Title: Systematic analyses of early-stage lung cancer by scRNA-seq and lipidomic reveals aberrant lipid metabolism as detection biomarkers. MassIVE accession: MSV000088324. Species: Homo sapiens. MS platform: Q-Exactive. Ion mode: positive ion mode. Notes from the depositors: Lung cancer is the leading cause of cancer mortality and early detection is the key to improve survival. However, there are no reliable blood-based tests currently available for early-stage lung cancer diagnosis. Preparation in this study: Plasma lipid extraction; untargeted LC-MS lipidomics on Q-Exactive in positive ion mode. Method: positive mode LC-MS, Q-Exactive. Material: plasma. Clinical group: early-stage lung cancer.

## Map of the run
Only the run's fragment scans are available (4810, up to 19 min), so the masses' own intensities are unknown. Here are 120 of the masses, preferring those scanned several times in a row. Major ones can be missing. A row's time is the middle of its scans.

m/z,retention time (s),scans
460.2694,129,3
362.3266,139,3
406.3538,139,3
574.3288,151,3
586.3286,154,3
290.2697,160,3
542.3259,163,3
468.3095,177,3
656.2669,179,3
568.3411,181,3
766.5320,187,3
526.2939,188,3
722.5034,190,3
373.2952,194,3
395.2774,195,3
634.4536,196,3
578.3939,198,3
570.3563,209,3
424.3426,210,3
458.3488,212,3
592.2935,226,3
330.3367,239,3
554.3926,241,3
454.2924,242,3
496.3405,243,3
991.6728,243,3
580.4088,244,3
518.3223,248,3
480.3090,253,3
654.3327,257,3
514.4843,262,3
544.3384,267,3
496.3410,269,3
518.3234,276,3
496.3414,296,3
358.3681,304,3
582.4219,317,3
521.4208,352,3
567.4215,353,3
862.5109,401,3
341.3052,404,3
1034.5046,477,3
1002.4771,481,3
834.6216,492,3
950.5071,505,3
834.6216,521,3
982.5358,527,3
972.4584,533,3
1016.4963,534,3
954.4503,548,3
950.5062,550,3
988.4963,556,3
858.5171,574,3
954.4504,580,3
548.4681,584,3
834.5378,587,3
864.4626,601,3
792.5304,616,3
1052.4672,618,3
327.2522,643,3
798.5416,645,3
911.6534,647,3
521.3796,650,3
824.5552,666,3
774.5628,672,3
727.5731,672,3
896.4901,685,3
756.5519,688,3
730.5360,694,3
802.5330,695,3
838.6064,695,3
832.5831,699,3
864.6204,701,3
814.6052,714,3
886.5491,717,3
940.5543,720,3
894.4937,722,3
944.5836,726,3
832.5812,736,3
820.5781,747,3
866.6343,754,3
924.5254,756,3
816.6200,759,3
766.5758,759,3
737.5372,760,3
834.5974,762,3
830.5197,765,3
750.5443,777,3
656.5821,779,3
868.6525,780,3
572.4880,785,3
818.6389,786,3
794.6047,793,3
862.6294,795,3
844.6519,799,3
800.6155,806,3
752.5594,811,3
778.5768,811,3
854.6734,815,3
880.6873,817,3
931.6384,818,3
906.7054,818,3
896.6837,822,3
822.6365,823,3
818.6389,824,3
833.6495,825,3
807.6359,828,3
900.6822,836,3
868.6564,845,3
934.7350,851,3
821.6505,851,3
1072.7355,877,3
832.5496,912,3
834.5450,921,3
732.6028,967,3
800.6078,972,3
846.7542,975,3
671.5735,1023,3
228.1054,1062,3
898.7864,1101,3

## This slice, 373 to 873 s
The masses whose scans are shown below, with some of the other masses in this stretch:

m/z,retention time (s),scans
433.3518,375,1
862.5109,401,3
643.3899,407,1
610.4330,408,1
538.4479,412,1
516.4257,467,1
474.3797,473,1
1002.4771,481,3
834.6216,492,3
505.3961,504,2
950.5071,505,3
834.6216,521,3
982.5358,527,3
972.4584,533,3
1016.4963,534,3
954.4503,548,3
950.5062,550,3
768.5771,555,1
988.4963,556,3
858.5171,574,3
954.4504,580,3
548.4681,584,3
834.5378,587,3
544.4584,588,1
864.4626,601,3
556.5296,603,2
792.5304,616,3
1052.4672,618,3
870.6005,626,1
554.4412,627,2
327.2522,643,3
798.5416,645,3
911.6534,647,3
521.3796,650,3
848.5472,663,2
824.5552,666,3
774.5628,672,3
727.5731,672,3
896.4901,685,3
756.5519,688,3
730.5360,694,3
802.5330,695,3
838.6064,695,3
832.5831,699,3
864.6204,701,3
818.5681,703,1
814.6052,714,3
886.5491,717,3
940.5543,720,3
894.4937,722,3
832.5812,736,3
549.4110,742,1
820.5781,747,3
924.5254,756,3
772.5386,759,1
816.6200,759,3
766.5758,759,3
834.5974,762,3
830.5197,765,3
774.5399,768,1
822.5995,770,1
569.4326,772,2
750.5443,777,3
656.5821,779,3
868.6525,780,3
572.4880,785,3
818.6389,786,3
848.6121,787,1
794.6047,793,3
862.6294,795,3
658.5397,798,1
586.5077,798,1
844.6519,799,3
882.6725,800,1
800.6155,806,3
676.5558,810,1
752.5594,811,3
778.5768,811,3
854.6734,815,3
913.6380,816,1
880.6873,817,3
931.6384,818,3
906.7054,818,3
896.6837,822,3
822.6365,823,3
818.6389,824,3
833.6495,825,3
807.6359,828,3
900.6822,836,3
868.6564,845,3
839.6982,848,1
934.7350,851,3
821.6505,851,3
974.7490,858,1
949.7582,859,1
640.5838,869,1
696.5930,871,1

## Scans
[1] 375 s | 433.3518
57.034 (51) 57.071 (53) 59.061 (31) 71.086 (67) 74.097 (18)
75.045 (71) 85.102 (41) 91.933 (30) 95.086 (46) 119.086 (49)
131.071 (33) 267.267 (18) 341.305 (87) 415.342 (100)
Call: Fragments: 415.342 C24H47O5+, 341.305 C21H41O3+, 75.045 C3H7O2+. Likely formula C24H48O6 ([M+H]+, ion C24H49O6+). Estimated probability 0.98.
Possible structures for C24H48O6 [M+H]+ (probability): 3-(2,3-Dihydroxypropoxy)-2-hydroxypropyl stearate, CCCCCCCCCCCCCCCCCC(=O)OCC(O)COCC(O)CO (44%) | CCCCCCCCCCCCCCCCCC(=O)OC(CO)COCC(O)CO (5%) | [2-(2,3-dihydroxypropoxy)-3-hydroxypropyl] octadecanoate, CCCCCCCCCCCCCCCCCC(=O)OCC(CO)OCC(O)CO (4%) | none of these (47%)

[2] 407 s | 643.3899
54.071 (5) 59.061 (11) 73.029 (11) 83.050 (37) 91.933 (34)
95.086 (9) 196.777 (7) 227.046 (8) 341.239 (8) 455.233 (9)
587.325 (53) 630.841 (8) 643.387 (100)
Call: By mass alone: 95.086 C7H11+, 73.029 C3H5O2+, 59.061 C2H7N2+.

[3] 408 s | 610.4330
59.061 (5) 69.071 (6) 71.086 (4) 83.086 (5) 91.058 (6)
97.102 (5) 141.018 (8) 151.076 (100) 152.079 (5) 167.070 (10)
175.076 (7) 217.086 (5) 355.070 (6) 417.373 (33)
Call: Likely formula C34H56O8 ([M+NH4]+, ion C34H60NO8+). Estimated probability 0.99.
Possible structures for C34H56O8 [M+NH4]+ (probability): Cc1c(OC2OC(C(=O)O)C(O)C(O)C2O)cc2c(c1C)OC(C)(CCCC(C)CCCC(C)CCCC(C)C)CC2 (in silico) (11%) | none of these (89%)

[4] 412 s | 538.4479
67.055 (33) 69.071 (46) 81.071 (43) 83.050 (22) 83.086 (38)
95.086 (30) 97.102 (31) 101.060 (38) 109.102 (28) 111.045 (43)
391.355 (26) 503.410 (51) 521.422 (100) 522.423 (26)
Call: Assigned ions: 521.422 C32H57O5+, 503.410 C32H55O4+, 111.045 C6H7O2+, 69.071 C5H9+. Tentative composition C32H60NO5+. Estimated probability 0.56.

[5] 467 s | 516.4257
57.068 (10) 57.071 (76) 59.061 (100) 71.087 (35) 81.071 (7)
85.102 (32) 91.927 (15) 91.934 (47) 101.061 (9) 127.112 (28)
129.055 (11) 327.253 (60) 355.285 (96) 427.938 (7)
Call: Composition C29H58NO6+; not identified further. Estimated probability 0.99. Class: Glycerolipids.

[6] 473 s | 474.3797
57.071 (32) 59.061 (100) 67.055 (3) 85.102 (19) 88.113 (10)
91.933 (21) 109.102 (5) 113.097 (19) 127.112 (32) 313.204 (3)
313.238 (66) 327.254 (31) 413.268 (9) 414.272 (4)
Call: Fragment formulas: 313.238 C18H33O4+, 127.112 C8H15O+. Composition C26H52NO6+; not identified further. Estimated probability 1.00. Class: Glycerolipids.

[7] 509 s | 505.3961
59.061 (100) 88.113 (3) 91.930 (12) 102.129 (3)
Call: By mass alone: 59.061 C2H7N2+. Candidate ion formulas, none certain: C30H53N2O4+ 0.11.

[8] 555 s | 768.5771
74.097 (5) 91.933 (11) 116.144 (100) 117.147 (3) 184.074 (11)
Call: By mass alone: 116.144 C7H18N+, 74.097 C4H12N+.

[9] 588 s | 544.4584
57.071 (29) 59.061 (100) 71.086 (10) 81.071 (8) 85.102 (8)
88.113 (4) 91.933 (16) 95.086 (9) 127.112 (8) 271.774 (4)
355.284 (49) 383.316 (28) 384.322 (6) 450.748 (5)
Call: Assigned product ions: 383.316 C23H43O4+, 355.284 C21H39O4+, 57.071 C4H9+. Composition C31H62NO6+; not identified further. Some main peaks are unassigned, so the spectrum may be mixed.

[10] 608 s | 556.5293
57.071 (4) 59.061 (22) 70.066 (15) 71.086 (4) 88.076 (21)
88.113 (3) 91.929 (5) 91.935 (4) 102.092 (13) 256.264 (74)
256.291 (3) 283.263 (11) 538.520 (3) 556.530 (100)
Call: Tentative composition C34H70NO4+. Estimated probability 0.75. Class: Fatty Acyls.

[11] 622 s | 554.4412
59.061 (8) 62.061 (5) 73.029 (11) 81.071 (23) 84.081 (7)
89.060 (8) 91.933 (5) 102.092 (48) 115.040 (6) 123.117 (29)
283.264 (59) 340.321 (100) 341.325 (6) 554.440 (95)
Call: Assigned product ions: 340.321 C21H42NO2+, 283.264 C18H35O2+, 123.117 C9H15+, 102.092 C5H12NO+, 81.071 C6H9+, 73.029 C3H5O2+. Composition C32H60NO6+; not identified further. Estimated probability 0.96. Class: Fatty Acyls.

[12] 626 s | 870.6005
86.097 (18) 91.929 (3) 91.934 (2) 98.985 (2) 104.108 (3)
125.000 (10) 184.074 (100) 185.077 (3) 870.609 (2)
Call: Precursor ion composition C51H85NO8P+; no structure assigned.

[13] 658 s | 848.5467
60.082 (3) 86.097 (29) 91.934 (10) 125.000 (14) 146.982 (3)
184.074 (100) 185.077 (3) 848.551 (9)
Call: Tentative composition C45H80NNaO10P+. Another ion of the same compound would help confirm this. Estimated probability 0.56.

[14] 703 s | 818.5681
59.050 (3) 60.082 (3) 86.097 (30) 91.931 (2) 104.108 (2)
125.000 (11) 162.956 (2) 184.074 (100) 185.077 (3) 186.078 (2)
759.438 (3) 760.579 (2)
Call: Assigned ions: 125.000 C2H6O4P+, 86.097 C5H12N+. Composition C47H81NO8P+; not identified further. Estimated probability 0.94. Class: Glycerophospholipids.

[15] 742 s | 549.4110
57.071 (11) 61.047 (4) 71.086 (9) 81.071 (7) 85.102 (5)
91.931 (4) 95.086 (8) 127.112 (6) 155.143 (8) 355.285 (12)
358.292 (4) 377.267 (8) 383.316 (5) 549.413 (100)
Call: Composition C31H58NaO6+; not identified further. Estimated probability 1.00. Class: Glycerolipids.

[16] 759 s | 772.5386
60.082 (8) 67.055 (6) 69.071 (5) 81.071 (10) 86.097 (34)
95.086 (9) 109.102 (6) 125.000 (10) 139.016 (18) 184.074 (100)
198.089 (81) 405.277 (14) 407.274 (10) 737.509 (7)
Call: By mass alone: 95.086 C7H11+, 86.097 C5H12N+, 81.071 C6H9+, 67.055 C5H7+, 60.082 C3H10N+.

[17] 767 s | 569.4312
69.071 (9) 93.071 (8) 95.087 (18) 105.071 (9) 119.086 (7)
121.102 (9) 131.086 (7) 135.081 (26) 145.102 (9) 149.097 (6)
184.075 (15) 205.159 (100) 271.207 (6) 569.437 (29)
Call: Assigned product ions: 205.159 C14H21O+, 145.102 C11H13+, 135.081 C9H11O+, 105.071 C8H9+, 95.087 C7H11+, 69.071 C5H9+. Likely formula C40H56O2 ([M+H]+, ion C40H57O2+). Estimated probability 0.83.

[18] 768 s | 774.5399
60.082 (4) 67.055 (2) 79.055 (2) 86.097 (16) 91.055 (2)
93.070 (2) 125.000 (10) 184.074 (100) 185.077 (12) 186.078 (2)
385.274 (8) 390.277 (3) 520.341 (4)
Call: Tentative composition C45H77NO7P+. A better scan would help confirm this. Estimated probability 0.80.

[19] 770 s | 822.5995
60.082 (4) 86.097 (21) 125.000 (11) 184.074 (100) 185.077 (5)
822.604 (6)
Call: Composition C45H86NNaO8P+; not identified further. Estimated probability 0.96. Class: Glycerophospholipids. Another ion of the same compound would help confirm this.

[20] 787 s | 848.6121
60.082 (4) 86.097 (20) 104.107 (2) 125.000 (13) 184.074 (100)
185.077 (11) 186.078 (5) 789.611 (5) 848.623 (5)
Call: Fragment formulas: 125.000 C2H6O4P+, 86.097 C5H12N+. Composition C49H87NO8P+; not identified further. Estimated probability 0.99. Class: Glycerophospholipids.

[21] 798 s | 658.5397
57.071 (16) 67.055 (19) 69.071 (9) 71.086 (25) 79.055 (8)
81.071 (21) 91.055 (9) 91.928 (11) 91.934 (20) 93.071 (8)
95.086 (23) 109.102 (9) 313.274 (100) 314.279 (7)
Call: Fragments: 313.274 C19H37O3+, 95.086 C7H11+, 81.071 C6H9+, 71.086 C5H11+. Likely formula C41H68O5 ([M+NH4]+, ion C41H72NO5+). Estimated probability 0.94. Class: Glycerolipids.

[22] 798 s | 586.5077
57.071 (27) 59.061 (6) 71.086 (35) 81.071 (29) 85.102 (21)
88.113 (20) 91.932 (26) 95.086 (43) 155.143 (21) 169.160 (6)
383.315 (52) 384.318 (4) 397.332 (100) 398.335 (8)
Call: Fragments: 397.332 C24H45O4+, 383.315 C23H43O4+, 95.086 C7H11+. Composition C34H68NO6+; not identified further. Estimated probability 0.99.

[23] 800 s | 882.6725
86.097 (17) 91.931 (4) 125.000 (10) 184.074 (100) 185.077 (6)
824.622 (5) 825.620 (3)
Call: Tentative composition C51H95NO8P+.

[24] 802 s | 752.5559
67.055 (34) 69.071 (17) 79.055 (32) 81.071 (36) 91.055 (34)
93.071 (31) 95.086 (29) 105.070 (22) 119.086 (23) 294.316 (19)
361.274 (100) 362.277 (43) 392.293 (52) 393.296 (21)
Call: Peaks explained: 392.293 C20H43NO4P+, 361.274 C23H37O3+, 91.055 C7H7+, 81.071 C6H9+, 79.055 C6H7+, 67.055 C5H7+. Composition C43H79NO7P+; not identified further. Estimated probability 0.99. Class: Glycerophospholipids.

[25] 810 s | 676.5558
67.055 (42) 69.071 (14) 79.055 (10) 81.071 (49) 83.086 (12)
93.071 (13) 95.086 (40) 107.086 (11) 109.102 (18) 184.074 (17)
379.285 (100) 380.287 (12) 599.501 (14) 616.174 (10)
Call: Likely formula C41H70O6 ([M+NH4]+, ion C41H74NO6+). Estimated probability 0.91.

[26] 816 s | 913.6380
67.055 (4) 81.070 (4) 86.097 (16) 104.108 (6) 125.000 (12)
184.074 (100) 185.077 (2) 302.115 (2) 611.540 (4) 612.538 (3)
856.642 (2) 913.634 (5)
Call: By mass alone: 104.108 C5H14NO+, 86.097 C5H12N+.

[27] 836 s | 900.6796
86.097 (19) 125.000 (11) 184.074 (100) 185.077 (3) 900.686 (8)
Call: Tentative composition C54H95NO7P+. A better scan would help confirm this. Estimated probability 0.85.

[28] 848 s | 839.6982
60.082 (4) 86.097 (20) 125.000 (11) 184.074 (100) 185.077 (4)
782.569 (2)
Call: Lipid: SM 44:3;O2 (C49H95N2O6P, [M+H]+).

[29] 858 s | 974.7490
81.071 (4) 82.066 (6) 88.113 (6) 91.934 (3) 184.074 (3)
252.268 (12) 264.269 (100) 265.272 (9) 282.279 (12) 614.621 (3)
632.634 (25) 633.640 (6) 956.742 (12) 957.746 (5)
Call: Likely formula C54H103NO13 ([M+H]+, ion C54H104NO13+). Estimated probability 0.96. Class: Sphingolipids.

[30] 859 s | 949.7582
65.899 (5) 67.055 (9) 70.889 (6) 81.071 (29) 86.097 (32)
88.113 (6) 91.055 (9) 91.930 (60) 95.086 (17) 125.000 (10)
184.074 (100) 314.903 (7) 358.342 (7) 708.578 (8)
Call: By mass alone: 95.086 C7H11+, 91.055 C7H7+, 86.097 C5H12N+, 81.071 C6H9+, 67.055 C5H7+.

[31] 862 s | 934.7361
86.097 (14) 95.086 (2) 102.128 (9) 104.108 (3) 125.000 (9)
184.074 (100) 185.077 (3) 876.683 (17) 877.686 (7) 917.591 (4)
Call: By mass alone: 102.128 C6H16N+, 86.097 C5H12N+.

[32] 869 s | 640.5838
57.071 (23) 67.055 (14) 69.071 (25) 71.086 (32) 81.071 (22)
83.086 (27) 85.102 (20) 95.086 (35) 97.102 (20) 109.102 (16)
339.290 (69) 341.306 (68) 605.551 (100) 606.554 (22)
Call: Assigned ions: 605.551 C39H73O4+, 341.306 C21H41O3+, 339.290 C21H39O3+. Likely formula C39H74O5 ([M+NH4]+, ion C39H78NO5+). Estimated probability 0.96. Class: Glycerolipids.

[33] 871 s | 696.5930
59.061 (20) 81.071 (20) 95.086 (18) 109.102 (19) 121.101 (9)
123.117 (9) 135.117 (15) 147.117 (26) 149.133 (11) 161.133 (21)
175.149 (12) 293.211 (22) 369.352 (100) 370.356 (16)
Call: Likely formula C45H74O4 ([M+NH4]+, ion C45H78NO4+). Estimated probability 0.87. Class: Steroids and steroid derivatives.

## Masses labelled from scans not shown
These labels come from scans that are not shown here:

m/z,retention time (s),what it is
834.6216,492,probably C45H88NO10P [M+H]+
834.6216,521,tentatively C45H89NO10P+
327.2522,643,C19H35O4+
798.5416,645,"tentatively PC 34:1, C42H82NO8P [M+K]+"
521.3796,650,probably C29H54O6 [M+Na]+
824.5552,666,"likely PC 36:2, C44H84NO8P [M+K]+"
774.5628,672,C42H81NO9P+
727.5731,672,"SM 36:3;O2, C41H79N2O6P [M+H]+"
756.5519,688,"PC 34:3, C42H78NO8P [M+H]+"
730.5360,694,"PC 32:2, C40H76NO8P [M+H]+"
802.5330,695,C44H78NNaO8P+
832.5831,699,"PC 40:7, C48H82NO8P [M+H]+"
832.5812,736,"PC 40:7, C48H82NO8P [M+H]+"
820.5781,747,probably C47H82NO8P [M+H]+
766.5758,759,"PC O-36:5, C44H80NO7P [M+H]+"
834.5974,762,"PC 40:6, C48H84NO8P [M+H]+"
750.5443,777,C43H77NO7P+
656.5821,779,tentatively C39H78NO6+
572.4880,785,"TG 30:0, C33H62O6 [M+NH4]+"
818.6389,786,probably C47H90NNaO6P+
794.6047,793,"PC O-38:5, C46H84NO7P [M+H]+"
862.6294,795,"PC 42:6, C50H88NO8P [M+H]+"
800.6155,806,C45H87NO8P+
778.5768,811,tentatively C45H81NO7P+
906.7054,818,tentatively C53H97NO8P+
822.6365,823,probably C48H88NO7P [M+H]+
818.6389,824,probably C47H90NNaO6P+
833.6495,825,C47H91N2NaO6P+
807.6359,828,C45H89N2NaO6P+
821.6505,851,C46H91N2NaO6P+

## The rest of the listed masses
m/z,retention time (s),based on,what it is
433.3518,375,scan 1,probably C24H48O6 [M+H]+
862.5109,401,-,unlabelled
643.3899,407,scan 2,unlabelled
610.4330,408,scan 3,probably C34H56O8 [M+NH4]+
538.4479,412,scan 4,tentatively C32H60NO5+
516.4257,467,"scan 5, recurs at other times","C29H58NO6+ (perhaps background, or a peak's tail)"
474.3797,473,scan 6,C26H52NO6+
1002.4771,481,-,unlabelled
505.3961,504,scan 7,unlabelled
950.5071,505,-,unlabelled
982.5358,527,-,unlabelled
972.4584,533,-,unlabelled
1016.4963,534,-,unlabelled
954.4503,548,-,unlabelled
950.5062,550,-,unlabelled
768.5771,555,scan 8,unlabelled
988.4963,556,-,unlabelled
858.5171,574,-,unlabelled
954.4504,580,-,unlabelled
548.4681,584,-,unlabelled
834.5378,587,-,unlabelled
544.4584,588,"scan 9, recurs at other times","probably C31H62NO6+ (the spectrum may be mixed) (perhaps background, or a peak's tail)"
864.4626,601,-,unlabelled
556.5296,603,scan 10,tentatively C34H70NO4+
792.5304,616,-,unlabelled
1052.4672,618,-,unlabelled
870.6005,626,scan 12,C51H85NO8P+
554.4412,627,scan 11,C32H60NO6+
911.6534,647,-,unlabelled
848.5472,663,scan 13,tentatively C45H80NNaO10P+
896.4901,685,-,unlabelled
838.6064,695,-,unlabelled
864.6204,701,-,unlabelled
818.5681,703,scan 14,C47H81NO8P+
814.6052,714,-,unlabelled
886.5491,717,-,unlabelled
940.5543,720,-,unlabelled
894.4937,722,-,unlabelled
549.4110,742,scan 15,C31H58NaO6+
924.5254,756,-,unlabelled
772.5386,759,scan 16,unlabelled
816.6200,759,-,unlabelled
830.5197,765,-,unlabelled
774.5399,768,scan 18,tentatively C45H77NO7P+
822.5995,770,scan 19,probably C45H86NNaO8P+
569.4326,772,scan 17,probably C40H56O2 [M+H]+
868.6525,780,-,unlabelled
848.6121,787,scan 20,C49H87NO8P+
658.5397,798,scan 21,probably C41H68O5 [M+NH4]+
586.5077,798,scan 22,C34H68NO6+
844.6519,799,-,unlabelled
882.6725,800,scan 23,perhaps an isotope peak of C51H95NO8P+
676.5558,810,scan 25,probably C41H70O6 [M+NH4]+
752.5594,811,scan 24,C43H79NO7P+
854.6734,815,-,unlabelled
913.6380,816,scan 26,unlabelled
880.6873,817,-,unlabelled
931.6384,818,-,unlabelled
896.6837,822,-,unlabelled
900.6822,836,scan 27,tentatively C54H95NO7P+
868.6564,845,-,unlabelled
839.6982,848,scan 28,"SM 44:3;O2, C49H95N2O6P [M+H]+"
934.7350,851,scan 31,unlabelled
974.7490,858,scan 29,probably C54H103NO13 [M+H]+
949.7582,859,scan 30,unlabelled
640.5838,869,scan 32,probably C39H74O5 [M+NH4]+
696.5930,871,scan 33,probably C45H74O4 [M+NH4]+